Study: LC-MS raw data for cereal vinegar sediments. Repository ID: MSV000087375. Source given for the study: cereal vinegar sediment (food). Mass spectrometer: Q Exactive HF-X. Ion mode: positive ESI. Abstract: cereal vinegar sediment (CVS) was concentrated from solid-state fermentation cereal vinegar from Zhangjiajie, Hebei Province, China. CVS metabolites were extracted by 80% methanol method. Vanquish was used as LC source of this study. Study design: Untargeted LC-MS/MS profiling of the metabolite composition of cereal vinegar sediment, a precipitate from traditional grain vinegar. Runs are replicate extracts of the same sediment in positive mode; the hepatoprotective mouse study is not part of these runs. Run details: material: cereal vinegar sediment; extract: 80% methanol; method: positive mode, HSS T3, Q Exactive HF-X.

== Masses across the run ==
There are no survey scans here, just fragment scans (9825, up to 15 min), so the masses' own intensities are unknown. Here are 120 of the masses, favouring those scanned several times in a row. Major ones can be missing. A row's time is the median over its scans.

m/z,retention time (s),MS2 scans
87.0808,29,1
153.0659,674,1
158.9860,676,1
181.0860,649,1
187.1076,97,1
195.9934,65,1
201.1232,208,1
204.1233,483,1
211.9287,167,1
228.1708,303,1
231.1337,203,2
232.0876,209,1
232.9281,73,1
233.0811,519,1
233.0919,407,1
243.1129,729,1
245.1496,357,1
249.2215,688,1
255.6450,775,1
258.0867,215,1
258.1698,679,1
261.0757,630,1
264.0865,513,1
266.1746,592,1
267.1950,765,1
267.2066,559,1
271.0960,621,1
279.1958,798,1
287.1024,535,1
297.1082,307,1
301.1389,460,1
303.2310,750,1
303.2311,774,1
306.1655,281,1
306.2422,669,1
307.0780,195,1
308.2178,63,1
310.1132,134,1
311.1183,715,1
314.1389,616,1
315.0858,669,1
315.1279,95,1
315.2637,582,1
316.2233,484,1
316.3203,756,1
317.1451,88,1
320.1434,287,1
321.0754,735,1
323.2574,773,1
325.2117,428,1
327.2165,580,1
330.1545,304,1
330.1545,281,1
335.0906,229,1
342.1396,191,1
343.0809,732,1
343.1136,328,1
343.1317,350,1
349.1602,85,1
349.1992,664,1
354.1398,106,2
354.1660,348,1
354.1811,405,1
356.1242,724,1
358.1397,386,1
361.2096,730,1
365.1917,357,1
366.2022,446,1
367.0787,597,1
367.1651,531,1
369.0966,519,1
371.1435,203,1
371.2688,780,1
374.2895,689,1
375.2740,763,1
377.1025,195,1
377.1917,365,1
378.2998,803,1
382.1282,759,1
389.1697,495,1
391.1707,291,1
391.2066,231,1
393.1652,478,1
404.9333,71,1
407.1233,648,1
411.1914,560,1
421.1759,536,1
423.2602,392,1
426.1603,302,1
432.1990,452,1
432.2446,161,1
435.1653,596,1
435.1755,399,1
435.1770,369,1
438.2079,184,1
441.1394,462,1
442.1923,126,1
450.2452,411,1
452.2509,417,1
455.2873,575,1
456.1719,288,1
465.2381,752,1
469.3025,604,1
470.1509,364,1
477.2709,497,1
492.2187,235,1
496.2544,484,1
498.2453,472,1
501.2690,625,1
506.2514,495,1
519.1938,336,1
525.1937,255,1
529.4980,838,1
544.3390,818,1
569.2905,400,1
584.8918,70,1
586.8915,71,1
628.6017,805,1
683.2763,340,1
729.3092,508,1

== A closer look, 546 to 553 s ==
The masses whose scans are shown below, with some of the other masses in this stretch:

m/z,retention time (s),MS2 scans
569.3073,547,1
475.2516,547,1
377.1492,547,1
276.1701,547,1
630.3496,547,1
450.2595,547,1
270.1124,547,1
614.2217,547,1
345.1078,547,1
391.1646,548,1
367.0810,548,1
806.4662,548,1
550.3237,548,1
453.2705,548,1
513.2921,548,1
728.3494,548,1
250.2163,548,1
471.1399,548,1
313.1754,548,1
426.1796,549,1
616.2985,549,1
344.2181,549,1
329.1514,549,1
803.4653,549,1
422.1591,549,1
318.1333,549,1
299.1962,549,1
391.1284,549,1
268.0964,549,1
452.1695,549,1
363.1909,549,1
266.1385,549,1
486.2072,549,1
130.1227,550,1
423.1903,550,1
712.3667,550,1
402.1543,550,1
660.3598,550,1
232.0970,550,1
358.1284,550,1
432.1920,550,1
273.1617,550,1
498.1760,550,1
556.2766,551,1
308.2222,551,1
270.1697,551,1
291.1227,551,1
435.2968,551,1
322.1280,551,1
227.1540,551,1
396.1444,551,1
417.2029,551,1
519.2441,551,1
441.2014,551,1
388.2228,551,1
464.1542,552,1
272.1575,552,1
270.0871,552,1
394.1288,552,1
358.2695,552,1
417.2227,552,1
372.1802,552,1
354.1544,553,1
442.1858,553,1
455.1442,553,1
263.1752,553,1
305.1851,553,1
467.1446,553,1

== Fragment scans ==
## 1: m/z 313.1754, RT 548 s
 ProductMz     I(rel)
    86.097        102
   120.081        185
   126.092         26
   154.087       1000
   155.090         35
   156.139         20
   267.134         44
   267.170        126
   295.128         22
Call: Ion formula probably C15H25N2O5+. (p = 0.66). Class: Carboxylic acids and derivatives.
Peaks: 86.097 C5H12N+; 120.081 C8H10N+; 154.087 C8H12NO2+

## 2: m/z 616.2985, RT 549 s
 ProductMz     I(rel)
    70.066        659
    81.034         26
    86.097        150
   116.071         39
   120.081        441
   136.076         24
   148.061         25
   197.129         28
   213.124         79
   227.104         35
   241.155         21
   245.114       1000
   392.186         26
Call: Ion formula C30H42N5O9+; adduct and structure open. (p = 0.99). Class: Polypeptides.
Peaks: 70.066 C4H8N+; 86.097 C5H12N+; 120.081 C8H10N+; 213.124 C10H17N2O3+; 245.114 C10H17N2O5+

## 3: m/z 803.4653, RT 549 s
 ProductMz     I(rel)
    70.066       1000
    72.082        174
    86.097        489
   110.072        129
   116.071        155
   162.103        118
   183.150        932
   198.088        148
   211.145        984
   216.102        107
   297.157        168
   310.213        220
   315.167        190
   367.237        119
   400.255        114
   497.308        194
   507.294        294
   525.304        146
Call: Ion formula probably C39H63N8O10+. (p = 0.56).
Peaks: 70.066 C4H8N+; 72.082 C4H10N+; 86.097 C5H12N+; 110.072 C5H8N3+; 116.071 C5H10NO2+; 162.103 C9H12N3+; 183.150 C10H19N2O+; 198.088 C8H12N3O3+; 211.145 C11H19N2O2+; 216.102 C11H12N4O+•; 310.213 C16H28N3O3+; 400.255 C17H38NO9+; 525.304 C24H41N6O7+

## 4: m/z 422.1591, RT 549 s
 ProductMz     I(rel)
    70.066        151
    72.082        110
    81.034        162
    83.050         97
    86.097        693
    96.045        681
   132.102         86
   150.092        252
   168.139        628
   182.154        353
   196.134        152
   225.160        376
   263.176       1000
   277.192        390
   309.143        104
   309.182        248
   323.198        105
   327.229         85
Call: Low-mass fragments fit 168.139 C10H18NO+, 132.102 C6H14NO2+, 96.045 C5H6NO+, 86.097 C5H12N+, 83.050 C5H7O+, 81.034 C5H5O+, 72.082 C4H10N+, 70.066 C4H8N+. Often a marker: 86.097 (leucine or isoleucine immonium), 70.066 (proline immonium); isomers are possible. No formula scored well. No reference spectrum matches.

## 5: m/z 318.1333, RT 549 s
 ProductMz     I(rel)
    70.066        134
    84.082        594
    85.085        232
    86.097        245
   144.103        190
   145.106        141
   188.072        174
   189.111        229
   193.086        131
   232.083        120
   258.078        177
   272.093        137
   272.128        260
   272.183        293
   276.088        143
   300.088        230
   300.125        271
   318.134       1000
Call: Ion formula C17H20NO5+; adduct and structure open. (p = 0.94).
Peaks: 70.066 C4H8N+; 84.082 C5H10N+; 86.097 C5H12N+; 144.103 C7H14NO2+; 188.072 C11H10NO2+; 193.086 C11H13O3+; 258.078 C14H12NO4+ loss of C3H8O; 272.093 C15H14NO4+ loss of C2H6O; 272.128 C16H18NO3+ loss of CH2O2; 276.088 C14H14NO5+ loss of C3H6; 300.125 C17H18NO4+ loss of H2O; 318.134 C17H20NO5+ precursor

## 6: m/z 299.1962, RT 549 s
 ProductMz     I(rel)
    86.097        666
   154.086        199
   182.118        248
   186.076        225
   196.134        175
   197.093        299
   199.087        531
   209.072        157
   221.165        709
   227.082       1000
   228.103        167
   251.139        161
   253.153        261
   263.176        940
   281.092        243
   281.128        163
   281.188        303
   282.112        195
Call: Neutral losses: 2 H2O to 263.176. Low-mass fragments fit 86.097 C5H12N+. Often a marker: 86.097 (leucine or isoleucine immonium); isomers are possible. No formula scored well. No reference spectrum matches.

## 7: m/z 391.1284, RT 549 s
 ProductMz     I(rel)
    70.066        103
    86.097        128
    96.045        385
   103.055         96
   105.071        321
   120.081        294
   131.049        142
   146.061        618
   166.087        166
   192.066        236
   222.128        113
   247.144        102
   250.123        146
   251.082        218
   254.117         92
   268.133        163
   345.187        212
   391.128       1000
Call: Low-mass fragments fit 120.081 C8H10N+, 105.071 C8H9+, 103.055 C8H7+, 96.045 C5H6NO+, 86.097 C5H12N+, 70.066 C4H8N+. Often a marker: 120.081 (phenylalanine immonium), 86.097 (leucine or isoleucine immonium), 70.066 (proline immonium); isomers are possible. Tentative formulas, best first: C14H23N4O7S+, score 0.11. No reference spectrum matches.

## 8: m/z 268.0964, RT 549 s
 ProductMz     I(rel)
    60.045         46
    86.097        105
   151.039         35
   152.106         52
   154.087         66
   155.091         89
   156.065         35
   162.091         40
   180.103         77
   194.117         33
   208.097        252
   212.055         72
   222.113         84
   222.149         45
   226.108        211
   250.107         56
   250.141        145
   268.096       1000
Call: Low-mass fragments fit 154.087 C8H12NO2+, 86.097 C5H12N+, 60.045 C2H6NO+. Often a marker: 86.097 (leucine or isoleucine immonium); isomers are possible. No formula scored well. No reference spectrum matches.

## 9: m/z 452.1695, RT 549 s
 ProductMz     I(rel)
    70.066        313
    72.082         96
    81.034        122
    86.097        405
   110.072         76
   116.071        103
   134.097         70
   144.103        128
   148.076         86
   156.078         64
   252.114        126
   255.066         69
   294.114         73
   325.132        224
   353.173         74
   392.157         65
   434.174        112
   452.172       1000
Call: Tentative formulas, best first: C17H30N3O9S+, score 0.56. The first would be C17H29N3O9S as [M+H]+. Under C17H30N3O9S+: assigned product ions: 353.173 C17H25N2O6+, 325.132 C13H25O7S+, 294.114 C10H20N3O5S+, 252.114 C15H14N3O+, 156.078 C6H10N3O2+, 148.076 C9H10NO+, 144.103 C7H14NO2+, 134.097 C9H12N+, 116.071 C5H10NO2+, 110.072 C5H8N3+, 86.097 C5H12N+, 81.034 C5H5O+, 72.082 C4H10N+, 70.066 C4H8N+. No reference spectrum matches.

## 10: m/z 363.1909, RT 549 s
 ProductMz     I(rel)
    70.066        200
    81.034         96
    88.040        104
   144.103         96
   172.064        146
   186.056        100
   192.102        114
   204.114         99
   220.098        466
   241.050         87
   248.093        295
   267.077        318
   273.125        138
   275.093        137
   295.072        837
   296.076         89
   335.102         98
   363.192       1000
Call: Low-mass fragments fit 144.103 C7H14NO2+, 88.040 C3H6NO2+, 81.034 C5H5O+, 70.066 C4H8N+. Often a marker: 70.066 (proline immonium); isomers are possible. No formula scored well. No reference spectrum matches.

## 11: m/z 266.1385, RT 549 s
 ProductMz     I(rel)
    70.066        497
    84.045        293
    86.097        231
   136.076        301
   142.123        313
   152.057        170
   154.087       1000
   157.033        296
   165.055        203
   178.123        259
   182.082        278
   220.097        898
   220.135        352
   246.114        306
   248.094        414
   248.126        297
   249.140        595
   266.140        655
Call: Ion formula C14H20NO4+; adduct and structure open. (p = 0.99).
Peaks: 70.066 C4H8N+; 84.045 C4H6NO+; 86.097 C5H12N+; 136.076 C8H10NO+; 142.123 C8H16NO+; 154.087 C8H12NO2+; 165.055 C9H9O3+; 178.123 C11H16NO+ loss of C3H4O3; 182.082 C9H12NO3+ loss of C5H8O; 220.097 C12H14NO3+ loss of C2H6O; 220.135 C13H18NO2+ loss of CH2O2; 266.140 C14H20NO4+ precursor

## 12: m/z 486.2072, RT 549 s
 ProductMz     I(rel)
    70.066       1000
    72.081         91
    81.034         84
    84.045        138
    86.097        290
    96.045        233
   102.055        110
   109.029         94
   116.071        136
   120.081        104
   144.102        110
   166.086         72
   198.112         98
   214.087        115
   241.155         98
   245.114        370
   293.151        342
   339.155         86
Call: Low-mass fragments fit 120.081 C8H10N+, 116.071 C5H10NO2+, 109.029 C6H5O2+, 102.055 C4H8NO2+, 96.045 C5H6NO+, 86.097 C5H12N+, 84.045 C4H6NO+, 81.034 C5H5O+, 72.081 C4H10N+, 70.066 C4H8N+. Often a marker: 86.097 (leucine or isoleucine immonium), 70.066 (proline immonium); isomers are possible. No formula scored well. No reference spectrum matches.

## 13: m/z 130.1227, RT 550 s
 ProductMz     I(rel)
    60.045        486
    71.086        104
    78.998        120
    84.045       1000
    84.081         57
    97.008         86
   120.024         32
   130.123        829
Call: C7H16NO+; most likely C7H15NO as [M+H]+. No structure assigned.

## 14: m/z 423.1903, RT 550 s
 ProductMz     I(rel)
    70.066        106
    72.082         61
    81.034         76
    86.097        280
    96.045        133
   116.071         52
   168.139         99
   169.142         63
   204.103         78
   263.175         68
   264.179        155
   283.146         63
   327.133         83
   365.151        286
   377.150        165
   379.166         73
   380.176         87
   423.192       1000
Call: Neutral losses: C2H6O to 377.150. Low-mass fragments fit 168.139 C10H18NO+, 116.071 C5H10NO2+, 96.045 C5H6NO+, 86.097 C5H12N+, 81.034 C5H5O+, 72.082 C4H10N+, 70.066 C4H8N+. Often a marker: 86.097 (leucine or isoleucine immonium), 70.066 (proline immonium); isomers are possible. No formula scored well. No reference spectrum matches.

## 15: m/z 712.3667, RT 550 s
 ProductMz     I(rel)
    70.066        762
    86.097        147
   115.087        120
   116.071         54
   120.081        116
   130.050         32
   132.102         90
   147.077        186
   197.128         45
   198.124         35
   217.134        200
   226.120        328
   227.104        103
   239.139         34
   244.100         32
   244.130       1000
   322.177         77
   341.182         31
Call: Low-mass fragments fit 147.077 C5H11N2O3+, 132.102 C6H14NO2+, 120.081 C8H10N+, 116.071 C5H10NO2+, 115.087 C5H11N2O+, 86.097 C5H12N+, 70.066 C4H8N+. Often a marker: 70.066 (proline immonium); isomers are possible. No formula scored well. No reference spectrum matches.

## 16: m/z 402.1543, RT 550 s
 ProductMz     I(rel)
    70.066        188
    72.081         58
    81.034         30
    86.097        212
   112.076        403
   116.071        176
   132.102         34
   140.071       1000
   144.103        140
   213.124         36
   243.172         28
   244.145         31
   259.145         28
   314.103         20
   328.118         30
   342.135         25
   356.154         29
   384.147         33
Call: Formula C21H23NO7 ([M+H]+), rings plus double bonds: 11. No structure assigned.
Peaks: 70.066 C4H8N+; 72.081 C4H10N+; 86.097 C5H12N+; 112.076 C6H10NO+; 116.071 C5H10NO2+; 140.071 C7H10NO2+; 144.103 C7H14NO2+

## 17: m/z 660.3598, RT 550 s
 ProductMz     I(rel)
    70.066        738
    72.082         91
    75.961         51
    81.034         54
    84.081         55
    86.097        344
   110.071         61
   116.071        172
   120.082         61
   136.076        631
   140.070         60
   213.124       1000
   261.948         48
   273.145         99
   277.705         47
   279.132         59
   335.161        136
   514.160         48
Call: Low-mass fragments fit 136.076 C8H10NO+, 120.082 C8H10N+, 116.071 C5H10NO2+, 110.071 C5H8N3+, 86.097 C5H12N+, 84.081 C5H10N+, 81.034 C5H5O+, 72.082 C4H10N+, 70.066 C4H8N+. Often a marker: 136.076 (tyrosine immonium), 86.097 (leucine or isoleucine immonium), 70.066 (proline immonium); isomers are possible. No formula scored well. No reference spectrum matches.

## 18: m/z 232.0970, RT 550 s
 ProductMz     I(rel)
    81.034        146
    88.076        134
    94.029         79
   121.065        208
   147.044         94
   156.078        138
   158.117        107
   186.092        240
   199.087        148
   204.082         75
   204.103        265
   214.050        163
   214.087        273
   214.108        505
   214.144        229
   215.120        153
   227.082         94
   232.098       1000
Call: Ion formula probably C13H14NO3+.

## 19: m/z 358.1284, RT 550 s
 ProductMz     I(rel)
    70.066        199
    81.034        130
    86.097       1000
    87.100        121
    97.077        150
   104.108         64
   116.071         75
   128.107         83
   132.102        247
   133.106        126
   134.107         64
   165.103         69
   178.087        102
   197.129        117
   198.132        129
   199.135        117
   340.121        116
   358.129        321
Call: Ion formula probably C19H20NO6+. (p = 0.57).
Peaks: 70.066 C4H8N+; 81.034 C5H5O+; 86.097 C5H12N+; 116.071 C5H10NO2+; 128.107 C7H14NO+; 178.087 C10H12NO2+; 340.121 C19H18NO5+ loss of H2O; 358.129 C19H20NO6+ precursor

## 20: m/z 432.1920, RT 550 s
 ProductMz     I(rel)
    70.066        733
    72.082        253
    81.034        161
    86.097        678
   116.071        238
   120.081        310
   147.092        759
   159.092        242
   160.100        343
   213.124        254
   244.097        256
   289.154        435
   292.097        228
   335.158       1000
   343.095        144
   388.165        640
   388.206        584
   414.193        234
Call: Low-mass fragments fit 159.092 C10H11N2+, 147.092 C9H11N2+, 120.081 C8H10N+, 116.071 C5H10NO2+, 86.097 C5H12N+, 81.034 C5H5O+, 72.082 C4H10N+, 70.066 C4H8N+. Often a marker: 159.092 (tryptophan immonium), 120.081 (phenylalanine immonium), 86.097 (leucine or isoleucine immonium); isomers are possible. No formula scored well. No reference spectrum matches.

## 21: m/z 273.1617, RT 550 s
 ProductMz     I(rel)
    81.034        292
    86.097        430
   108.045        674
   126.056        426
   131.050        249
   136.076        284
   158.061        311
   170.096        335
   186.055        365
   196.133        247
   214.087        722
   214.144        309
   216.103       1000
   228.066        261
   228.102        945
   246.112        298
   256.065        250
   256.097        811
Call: Low-mass fragments fit 136.076 C8H10NO+, 126.056 C6H8NO2+, 108.045 C6H6NO+, 86.097 C5H12N+, 81.034 C5H5O+. Often a marker: 136.076 (tyrosine immonium), 86.097 (leucine or isoleucine immonium); isomers are possible. No formula scored well. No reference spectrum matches.

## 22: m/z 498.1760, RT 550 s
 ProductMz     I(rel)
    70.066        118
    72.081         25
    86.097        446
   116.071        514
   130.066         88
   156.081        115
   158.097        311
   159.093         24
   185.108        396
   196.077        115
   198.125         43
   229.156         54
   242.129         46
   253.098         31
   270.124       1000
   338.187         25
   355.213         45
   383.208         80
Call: Low-mass fragments fit 158.097 C11H12N+, 156.081 C11H10N+, 130.066 C9H8N+, 116.071 C5H10NO2+, 86.097 C5H12N+, 70.066 C4H8N+. Often a marker: 86.097 (leucine or isoleucine immonium); isomers are possible. No formula scored well. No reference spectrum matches.

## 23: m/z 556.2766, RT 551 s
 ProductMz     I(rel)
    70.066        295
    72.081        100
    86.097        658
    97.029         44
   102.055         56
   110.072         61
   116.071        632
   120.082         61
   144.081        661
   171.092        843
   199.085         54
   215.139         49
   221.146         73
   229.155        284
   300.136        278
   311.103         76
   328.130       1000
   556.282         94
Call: C28H38N5O7+; most likely C28H37N5O7 as [M+H]+. No structure assigned. (p = 0.99).
Peaks: 70.066 C4H8N+; 72.081 C4H10N+; 86.097 C5H12N+; 97.029 C5H5O2+; 102.055 C4H8NO2+; 110.072 C5H8N3+; 116.071 C5H10NO2+; 120.082 C8H10N+; 144.081 C10H10N+; 171.092 C11H11N2+; 215.139 C10H19N2O3+; 229.155 C11H21N2O3+; 300.136 C16H18N3O3+; 311.103 C17H15N2O4+; 328.130 C17H18N3O4+; 556.282 C28H38N5O7+ precursor

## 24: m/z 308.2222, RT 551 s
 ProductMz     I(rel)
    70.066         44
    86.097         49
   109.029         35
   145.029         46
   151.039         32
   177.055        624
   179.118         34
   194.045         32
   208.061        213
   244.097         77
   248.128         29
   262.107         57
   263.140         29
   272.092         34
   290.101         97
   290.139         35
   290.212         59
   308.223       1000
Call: Low-mass fragments fit 109.029 C6H5O2+, 86.097 C5H12N+, 70.066 C4H8N+. No formula scored well. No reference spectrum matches.

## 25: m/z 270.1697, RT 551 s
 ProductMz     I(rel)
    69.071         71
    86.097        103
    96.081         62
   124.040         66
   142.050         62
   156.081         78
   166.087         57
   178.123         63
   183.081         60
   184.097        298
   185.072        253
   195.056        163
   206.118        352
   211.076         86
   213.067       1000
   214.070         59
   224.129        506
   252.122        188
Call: Neutral losses: C2H6O to 224.129. Low-mass fragments fit 142.050 C6H8NO3+, 124.040 C6H6NO2+, 96.081 C6H10N+, 86.097 C5H12N+, 69.071 C5H9+. No formula scored well. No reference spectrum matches.

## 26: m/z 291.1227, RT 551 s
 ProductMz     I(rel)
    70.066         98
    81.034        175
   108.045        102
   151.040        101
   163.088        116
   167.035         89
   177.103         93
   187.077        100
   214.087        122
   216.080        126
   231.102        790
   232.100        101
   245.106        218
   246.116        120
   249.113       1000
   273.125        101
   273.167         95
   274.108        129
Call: Neutral losses: C2H2O to 249.113, C2H4O2 to 231.102. Low-mass fragments fit 108.045 C6H6NO+, 81.034 C5H5O+, 70.066 C4H8N+. No formula scored well. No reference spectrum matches.

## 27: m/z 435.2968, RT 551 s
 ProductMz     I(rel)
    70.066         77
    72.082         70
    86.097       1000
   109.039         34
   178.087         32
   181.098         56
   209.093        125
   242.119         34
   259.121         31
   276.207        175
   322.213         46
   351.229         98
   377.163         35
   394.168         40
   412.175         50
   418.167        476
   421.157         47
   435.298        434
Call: Low-mass fragments fit 86.097 C5H12N+, 72.082 C4H10N+, 70.066 C4H8N+. Often a marker: 86.097 (leucine or isoleucine immonium); isomers are possible. No formula scored well. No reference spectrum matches.

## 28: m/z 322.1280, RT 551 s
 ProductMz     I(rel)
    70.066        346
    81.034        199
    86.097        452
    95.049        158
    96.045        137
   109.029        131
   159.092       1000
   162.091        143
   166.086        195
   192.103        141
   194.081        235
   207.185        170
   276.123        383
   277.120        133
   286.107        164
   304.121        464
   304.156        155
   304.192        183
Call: Ion formula C16H20NO6+; adduct and structure open. A better scan would help confirm this. (p = 0.92).
Peaks: 70.066 C4H8N+; 81.034 C5H5O+; 86.097 C5H12N+; 95.049 C6H7O+; 96.045 C5H6NO+; 109.029 C6H5O2+; 162.091 C10H12NO+; 166.086 C9H12NO2+; 192.103 C11H14NO2+; 276.123 C15H18NO4+ loss of CH2O2

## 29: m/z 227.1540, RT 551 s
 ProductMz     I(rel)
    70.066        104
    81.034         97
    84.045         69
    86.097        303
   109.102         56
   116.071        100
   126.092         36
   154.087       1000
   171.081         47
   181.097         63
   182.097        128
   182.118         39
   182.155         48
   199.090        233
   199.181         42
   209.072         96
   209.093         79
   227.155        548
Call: Ion formula probably C15H19N2+. This ion alone may not settle the call.

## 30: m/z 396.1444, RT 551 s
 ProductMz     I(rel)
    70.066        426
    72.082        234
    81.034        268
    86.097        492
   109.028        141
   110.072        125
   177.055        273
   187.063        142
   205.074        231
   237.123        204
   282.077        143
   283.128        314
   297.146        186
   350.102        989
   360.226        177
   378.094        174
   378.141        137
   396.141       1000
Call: Low-mass fragments fit 110.072 C5H8N3+, 86.097 C5H12N+, 81.034 C5H5O+, 72.082 C4H10N+, 70.066 C4H8N+. Often a marker: 86.097 (leucine or isoleucine immonium), 70.066 (proline immonium); isomers are possible. No formula scored well. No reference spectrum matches.

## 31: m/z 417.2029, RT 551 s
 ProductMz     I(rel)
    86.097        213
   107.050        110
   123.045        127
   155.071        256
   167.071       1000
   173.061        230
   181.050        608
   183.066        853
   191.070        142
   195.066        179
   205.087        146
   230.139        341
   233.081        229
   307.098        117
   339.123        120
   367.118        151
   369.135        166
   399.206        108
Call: Low-mass fragments fit 155.071 C8H11O3+, 123.045 C7H7O2+, 107.050 C7H7O+, 86.097 C5H12N+. Often a marker: 86.097 (leucine or isoleucine immonium); isomers are possible. Tentative formulas, best first: C22H29N2O6+, score 0.09. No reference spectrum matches.

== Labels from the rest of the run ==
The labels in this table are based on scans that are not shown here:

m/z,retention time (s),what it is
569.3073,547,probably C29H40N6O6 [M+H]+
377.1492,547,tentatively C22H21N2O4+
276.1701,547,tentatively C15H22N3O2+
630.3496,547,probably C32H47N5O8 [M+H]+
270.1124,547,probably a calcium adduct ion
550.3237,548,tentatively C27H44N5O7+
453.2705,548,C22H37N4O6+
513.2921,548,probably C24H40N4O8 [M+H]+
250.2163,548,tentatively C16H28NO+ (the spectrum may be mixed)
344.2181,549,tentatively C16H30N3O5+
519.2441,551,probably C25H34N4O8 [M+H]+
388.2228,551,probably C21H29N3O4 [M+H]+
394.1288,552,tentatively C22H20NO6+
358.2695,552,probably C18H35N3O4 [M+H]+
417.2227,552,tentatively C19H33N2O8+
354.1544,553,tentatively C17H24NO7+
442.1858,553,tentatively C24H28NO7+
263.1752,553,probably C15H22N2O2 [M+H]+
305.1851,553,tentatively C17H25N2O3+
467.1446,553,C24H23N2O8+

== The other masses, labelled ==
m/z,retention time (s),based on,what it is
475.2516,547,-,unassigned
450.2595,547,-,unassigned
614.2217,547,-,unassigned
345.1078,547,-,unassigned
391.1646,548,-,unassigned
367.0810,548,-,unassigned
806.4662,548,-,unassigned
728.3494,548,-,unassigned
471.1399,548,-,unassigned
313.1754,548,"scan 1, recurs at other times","tentatively C15H25N2O5+ (perhaps background, or a peak's tail)"
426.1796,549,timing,probably [M+K]+ of the molecule that gives 388.2228 (C21H29N3O4)
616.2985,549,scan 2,C30H42N5O9+
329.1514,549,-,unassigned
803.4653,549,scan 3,tentatively C39H63N8O10+
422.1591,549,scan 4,unassigned
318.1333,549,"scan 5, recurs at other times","C17H20NO5+ (perhaps background, or a peak's tail)"
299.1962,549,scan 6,unassigned
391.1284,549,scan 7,unassigned
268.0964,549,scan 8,unassigned
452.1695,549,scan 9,unassigned
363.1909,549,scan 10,unassigned
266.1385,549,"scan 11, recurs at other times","C14H20NO4+ (perhaps background, or a peak's tail)"
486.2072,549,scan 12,unassigned
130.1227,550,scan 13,probably C7H15NO [M+H]+
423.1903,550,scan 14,unassigned
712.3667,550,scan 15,unassigned
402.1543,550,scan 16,probably C21H23NO7 [M+H]+
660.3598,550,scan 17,unassigned
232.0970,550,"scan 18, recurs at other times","tentatively C13H14NO3+ (perhaps background, or a peak's tail)"
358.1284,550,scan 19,tentatively C19H20NO6+
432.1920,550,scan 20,unassigned
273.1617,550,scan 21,unassigned
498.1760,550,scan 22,unassigned
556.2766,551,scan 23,probably C28H37N5O7 [M+H]+
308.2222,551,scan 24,unassigned
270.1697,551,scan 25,unassigned
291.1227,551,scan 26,unassigned
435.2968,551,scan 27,unassigned
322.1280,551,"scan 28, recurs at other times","probably C16H20NO6+ (perhaps background, or a peak's tail)"
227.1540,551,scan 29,tentatively C15H19N2+
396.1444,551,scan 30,unassigned
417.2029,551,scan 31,unassigned
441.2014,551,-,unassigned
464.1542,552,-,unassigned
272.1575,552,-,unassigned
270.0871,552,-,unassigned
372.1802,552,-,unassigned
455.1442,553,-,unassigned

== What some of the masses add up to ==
- At 551 s, 2 masses probably come from one molecule, C21H29N3O4: 388.2228 [M+H]+ and 426.1796 [M+K]+.